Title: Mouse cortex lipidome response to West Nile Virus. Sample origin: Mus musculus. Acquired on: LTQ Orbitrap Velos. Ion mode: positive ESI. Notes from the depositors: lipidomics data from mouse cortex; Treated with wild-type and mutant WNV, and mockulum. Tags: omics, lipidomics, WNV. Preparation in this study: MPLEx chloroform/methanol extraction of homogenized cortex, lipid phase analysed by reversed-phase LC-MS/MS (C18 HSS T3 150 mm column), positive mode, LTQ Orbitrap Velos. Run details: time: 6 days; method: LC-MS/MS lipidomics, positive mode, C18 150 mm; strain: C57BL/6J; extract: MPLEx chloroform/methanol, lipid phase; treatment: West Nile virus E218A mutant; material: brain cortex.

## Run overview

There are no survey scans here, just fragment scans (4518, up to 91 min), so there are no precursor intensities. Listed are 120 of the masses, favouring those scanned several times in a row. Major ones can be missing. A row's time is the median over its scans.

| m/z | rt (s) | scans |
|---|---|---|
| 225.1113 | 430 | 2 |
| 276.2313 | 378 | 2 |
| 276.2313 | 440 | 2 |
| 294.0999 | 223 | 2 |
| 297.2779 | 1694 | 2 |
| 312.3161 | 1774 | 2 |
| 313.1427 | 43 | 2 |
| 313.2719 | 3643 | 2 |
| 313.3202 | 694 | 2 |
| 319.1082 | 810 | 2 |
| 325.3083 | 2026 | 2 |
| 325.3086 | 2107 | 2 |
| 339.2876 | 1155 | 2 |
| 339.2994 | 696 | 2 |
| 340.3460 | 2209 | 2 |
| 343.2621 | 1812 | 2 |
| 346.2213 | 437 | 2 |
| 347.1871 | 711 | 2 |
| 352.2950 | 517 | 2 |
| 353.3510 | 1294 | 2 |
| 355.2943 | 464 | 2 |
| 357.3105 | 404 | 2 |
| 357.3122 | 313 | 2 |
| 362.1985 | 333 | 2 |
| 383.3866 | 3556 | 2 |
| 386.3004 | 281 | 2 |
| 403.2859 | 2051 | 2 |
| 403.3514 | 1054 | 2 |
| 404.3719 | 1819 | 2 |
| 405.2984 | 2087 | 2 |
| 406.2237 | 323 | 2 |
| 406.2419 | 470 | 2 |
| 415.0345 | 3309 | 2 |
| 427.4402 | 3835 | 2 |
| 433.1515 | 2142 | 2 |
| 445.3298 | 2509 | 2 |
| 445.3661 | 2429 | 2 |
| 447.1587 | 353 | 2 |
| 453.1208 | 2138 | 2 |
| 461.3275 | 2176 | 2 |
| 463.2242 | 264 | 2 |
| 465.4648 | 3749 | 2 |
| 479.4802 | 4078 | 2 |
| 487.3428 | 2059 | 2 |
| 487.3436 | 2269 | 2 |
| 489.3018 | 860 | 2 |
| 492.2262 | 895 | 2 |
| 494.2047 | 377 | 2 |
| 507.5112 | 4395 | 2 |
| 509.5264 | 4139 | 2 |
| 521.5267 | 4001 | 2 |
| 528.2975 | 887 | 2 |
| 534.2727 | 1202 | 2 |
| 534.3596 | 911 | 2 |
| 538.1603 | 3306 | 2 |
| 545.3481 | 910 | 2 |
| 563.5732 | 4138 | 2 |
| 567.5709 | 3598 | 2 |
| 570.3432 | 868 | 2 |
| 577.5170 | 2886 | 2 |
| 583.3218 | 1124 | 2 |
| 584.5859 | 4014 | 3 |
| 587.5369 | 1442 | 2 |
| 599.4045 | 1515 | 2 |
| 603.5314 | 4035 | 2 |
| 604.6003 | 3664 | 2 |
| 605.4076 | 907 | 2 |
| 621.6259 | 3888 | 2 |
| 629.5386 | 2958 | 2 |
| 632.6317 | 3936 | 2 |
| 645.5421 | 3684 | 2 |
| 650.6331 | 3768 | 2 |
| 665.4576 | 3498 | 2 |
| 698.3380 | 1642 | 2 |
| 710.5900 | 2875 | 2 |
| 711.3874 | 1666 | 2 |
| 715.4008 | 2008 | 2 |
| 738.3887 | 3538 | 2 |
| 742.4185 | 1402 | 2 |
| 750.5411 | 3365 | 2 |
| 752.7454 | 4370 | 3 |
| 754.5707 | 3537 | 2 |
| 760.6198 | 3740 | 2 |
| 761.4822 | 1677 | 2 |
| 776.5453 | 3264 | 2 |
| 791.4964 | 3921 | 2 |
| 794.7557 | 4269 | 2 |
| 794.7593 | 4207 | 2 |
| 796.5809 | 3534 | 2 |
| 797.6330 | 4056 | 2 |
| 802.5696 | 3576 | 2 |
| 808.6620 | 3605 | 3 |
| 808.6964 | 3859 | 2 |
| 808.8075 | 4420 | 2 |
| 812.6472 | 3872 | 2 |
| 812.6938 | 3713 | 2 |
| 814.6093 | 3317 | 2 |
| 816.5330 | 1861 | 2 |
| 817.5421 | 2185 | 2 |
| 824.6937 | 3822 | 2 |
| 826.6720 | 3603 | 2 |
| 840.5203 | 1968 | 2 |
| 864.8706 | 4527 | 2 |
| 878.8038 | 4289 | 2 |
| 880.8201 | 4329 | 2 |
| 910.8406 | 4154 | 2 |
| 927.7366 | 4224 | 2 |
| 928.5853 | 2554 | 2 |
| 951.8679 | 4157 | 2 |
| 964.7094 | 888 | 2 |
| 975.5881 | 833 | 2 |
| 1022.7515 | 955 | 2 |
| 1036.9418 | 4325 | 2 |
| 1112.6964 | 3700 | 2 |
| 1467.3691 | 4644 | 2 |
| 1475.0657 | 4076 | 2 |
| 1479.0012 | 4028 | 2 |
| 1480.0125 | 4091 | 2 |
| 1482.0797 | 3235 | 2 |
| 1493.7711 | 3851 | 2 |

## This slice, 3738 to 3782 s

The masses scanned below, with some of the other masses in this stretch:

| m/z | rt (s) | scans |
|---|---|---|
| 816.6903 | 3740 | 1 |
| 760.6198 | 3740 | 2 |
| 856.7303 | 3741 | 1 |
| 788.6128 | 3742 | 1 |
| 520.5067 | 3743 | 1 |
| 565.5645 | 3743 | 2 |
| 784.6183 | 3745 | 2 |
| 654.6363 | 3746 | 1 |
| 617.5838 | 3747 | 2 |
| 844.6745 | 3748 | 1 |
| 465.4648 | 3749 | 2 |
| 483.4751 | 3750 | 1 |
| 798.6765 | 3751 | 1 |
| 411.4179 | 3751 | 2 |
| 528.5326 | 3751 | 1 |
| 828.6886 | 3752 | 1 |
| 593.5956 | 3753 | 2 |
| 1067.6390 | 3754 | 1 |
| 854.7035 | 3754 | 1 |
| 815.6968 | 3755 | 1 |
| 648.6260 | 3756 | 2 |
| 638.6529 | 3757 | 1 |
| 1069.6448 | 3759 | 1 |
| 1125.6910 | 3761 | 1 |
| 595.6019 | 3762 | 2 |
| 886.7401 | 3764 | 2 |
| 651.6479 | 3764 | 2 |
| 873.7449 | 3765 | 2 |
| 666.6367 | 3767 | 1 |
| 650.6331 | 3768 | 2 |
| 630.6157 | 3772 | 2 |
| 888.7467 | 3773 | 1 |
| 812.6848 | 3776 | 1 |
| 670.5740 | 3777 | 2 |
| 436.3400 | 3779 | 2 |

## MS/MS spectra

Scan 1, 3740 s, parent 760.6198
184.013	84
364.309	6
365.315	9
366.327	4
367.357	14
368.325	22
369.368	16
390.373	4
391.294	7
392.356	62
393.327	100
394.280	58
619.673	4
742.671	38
Tentative composition C43H87NO7P+. A better scan would help confirm this.
Peaks: 367.357: C24H47O2+ | 390.373: C26H48NO+

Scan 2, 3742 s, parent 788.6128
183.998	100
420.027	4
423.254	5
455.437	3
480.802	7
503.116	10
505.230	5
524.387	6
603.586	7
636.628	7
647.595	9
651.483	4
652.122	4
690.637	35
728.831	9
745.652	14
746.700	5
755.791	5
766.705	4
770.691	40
Tentative composition C44H87NO8P+.

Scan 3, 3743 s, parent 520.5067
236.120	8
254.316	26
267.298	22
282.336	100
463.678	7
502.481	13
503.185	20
Tentative composition C34H66NO2+. Much of the strong signal is not assigned to this ion.

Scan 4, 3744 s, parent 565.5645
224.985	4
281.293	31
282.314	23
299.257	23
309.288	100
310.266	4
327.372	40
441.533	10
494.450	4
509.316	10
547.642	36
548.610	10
Tentative composition C36H73N2O2+.

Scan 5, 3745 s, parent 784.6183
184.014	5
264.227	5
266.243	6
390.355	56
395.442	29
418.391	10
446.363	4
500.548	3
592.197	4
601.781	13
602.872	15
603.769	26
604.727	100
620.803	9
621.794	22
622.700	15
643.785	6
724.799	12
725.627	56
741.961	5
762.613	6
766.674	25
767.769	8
Tentative composition C45H87NO7P+. Much of the strong signal is not assigned to this ion.

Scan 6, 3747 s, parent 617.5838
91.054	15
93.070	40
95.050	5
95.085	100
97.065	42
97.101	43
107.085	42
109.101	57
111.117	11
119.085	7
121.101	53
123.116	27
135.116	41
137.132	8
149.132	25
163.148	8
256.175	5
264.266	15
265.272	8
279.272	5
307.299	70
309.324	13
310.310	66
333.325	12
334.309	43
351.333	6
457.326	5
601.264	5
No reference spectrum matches. Formula: undetermined. Fragments with one fitting formula: 163.148 C12H19+, 149.132 C11H17+, 137.132 C10H17+, 135.116 C10H15+, 123.116 C9H15+, 121.101 C9H13+, 119.085 C9H11+, 111.117 C8H15+, 109.101 C8H13+, 107.085 C8H11+, 97.101 C7H13+, 97.065 C6H9O+, 95.085 C7H11+, 95.050 C6H7O+, 93.070 C7H9+, 91.054 C7H7+. Possible markers: 91.054 (benzyl or tropylium).

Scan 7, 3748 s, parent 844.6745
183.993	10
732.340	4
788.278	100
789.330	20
Tentative composition C48H95NO8P+. A better scan would help confirm this. Much of the strong signal is not assigned to this ion.

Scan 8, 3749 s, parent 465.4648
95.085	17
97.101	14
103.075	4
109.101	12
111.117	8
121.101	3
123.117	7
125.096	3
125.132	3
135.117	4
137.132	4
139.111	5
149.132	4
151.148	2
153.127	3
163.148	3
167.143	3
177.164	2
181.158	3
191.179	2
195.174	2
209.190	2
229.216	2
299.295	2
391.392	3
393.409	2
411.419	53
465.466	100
Tentative composition C31H61O2+. Another ion of the same compound would help confirm this.
Peaks: 95.085: C7H11+ | 97.101: C7H13+ | 103.075: C5H11O2+ | 109.101: C8H13+ | 111.117: C8H15+ | 121.101: C9H13+ | 123.117: C9H15+ | 125.096: C8H13O+ | 125.132: C9H17+ | 135.117: C10H15+ | 137.132: C10H17+ | 139.111: C9H15O+ | 149.132: C11H17+ | 153.127: C10H17O+ | 163.148: C12H19+ | 167.143: C11H19O+ | 177.164: C13H21+ | 181.158: C12H21O+ | 391.392: C27H51O+ loss of C4H10O | 393.409: C27H53O+ loss of C4H8O | 411.419: C27H55O2+ loss of C4H6 | 465.466: C31H61O2+ precursor

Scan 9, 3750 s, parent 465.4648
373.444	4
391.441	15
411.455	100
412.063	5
Tentative composition C31H61O2+. Another ion of the same compound would help confirm this.
Peaks: 411.455: C28H59O+ loss of C3H2O

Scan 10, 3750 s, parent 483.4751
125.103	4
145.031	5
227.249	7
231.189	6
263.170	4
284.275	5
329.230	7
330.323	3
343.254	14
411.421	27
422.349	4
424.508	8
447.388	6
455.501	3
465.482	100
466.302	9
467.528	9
Tentative composition C31H63O3+. A better scan would help confirm this.

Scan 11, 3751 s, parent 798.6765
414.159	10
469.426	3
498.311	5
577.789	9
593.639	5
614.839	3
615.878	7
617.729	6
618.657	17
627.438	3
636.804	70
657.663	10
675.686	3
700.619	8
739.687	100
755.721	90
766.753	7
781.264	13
Composition C47H92NO8+; not identified further. A better scan would help confirm this.

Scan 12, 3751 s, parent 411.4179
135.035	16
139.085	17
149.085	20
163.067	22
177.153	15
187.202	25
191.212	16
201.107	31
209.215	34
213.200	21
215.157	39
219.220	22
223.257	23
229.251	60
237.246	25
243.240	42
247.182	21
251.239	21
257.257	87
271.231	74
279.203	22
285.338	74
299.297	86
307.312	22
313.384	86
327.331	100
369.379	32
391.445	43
Tentative composition C27H55O2+. A better scan would help confirm this. Much of the strong signal is not assigned to this ion.

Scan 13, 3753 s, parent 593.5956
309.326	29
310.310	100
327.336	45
[M+H]+ of C38H76N2O2; probably CCCCCCCCCCCCCCCCCC(=O)NCCNC(=O)CCCCCCCCCCCCCCCCC or a near isomer. Likely class: Fatty Acyls.
Peaks: 309.326: C20H41N2+ | 310.310: C20H40NO+ | 327.336: C20H43N2O+

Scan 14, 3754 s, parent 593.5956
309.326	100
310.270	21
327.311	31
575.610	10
Tentative composition C38H77N2O2+.
Peaks: 309.326: C20H41N2+

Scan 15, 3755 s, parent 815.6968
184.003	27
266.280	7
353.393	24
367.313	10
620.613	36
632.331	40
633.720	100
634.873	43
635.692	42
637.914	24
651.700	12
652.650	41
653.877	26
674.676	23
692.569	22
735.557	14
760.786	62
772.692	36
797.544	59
Tentative composition C47H96N2O6P+.

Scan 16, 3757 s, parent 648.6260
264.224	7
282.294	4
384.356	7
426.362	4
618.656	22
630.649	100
Composition C42H82NO3+; not identified further. A better scan would help confirm this. Much of the strong signal is not assigned to this ion.

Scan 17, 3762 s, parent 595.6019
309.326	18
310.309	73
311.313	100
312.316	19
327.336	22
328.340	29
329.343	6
Tentative composition C38H77N2O2+. What was isolated is the M+2 isotope of that ion.

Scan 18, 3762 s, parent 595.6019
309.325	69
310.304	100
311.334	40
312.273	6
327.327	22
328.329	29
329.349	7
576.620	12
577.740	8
Tentative composition C38H77N2O2+. What was isolated is the M+2 isotope of that ion.

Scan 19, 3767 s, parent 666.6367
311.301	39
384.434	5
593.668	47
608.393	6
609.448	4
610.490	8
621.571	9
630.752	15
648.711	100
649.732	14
Tentative composition C42H84NO4+. Much of the strong signal is not assigned to this ion.

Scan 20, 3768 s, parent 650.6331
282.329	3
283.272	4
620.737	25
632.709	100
Tentative composition C42H82NO3+. What was isolated is the M+2 isotope of that ion.

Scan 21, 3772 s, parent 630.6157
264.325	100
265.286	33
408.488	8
Tentative composition C42H80NO2+. A better scan would help confirm this.

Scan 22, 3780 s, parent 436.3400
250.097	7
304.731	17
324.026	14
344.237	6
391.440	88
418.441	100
Tentative composition C26H46NO4+.

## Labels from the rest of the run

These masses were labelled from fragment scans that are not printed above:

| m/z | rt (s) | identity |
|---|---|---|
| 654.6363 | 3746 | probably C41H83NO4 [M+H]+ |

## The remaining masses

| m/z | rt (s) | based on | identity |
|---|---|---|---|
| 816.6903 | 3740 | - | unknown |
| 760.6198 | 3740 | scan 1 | tentatively C43H87NO7P+ |
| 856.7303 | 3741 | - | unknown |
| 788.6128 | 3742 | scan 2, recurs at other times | tentatively C44H87NO8P+ (perhaps background, or a peak's tail) |
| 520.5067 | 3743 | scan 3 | tentatively C34H66NO2+ (the spectrum may be mixed) |
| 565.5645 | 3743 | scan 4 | tentatively C36H73N2O2+ |
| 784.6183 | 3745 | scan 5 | tentatively C45H87NO7P+ (the spectrum may be mixed) |
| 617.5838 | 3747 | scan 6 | unknown |
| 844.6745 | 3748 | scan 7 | tentatively C48H95NO8P+ (the spectrum may be mixed) |
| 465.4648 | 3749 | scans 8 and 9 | tentatively C31H61O2+ |
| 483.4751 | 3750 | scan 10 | tentatively C31H63O3+ |
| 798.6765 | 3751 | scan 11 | probably C47H92NO8+ |
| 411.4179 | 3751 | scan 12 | tentatively C27H55O2+ (the spectrum may be mixed) |
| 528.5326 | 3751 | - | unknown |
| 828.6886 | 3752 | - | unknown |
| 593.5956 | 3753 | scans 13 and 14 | likely CCCCCCCCCCCCCCCCCC(=O)NCCNC(=O)CCCCCCCCCCCCCCCCC or an isomer, C38H76N2O2 [M+H]+, usually a lab contaminant |
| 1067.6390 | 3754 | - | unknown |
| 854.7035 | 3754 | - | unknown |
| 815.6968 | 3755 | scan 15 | tentatively C47H96N2O6P+ |
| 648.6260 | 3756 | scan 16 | probably C42H82NO3+ (the spectrum may be mixed) |
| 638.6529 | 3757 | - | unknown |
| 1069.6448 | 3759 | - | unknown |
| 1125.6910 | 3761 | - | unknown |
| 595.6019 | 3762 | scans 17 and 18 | perhaps an isotope peak of C38H77N2O2+ |
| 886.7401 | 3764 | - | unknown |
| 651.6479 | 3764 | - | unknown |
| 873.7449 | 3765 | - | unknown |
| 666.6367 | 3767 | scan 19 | tentatively C42H84NO4+ (the spectrum may be mixed) |
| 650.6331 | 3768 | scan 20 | perhaps an isotope peak of C42H82NO3+ |
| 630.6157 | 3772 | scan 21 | tentatively C42H80NO2+ |
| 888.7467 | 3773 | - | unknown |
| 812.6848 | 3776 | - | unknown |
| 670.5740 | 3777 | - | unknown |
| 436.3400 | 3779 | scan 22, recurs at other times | tentatively C26H46NO4+ (perhaps background, or a peak's tail) |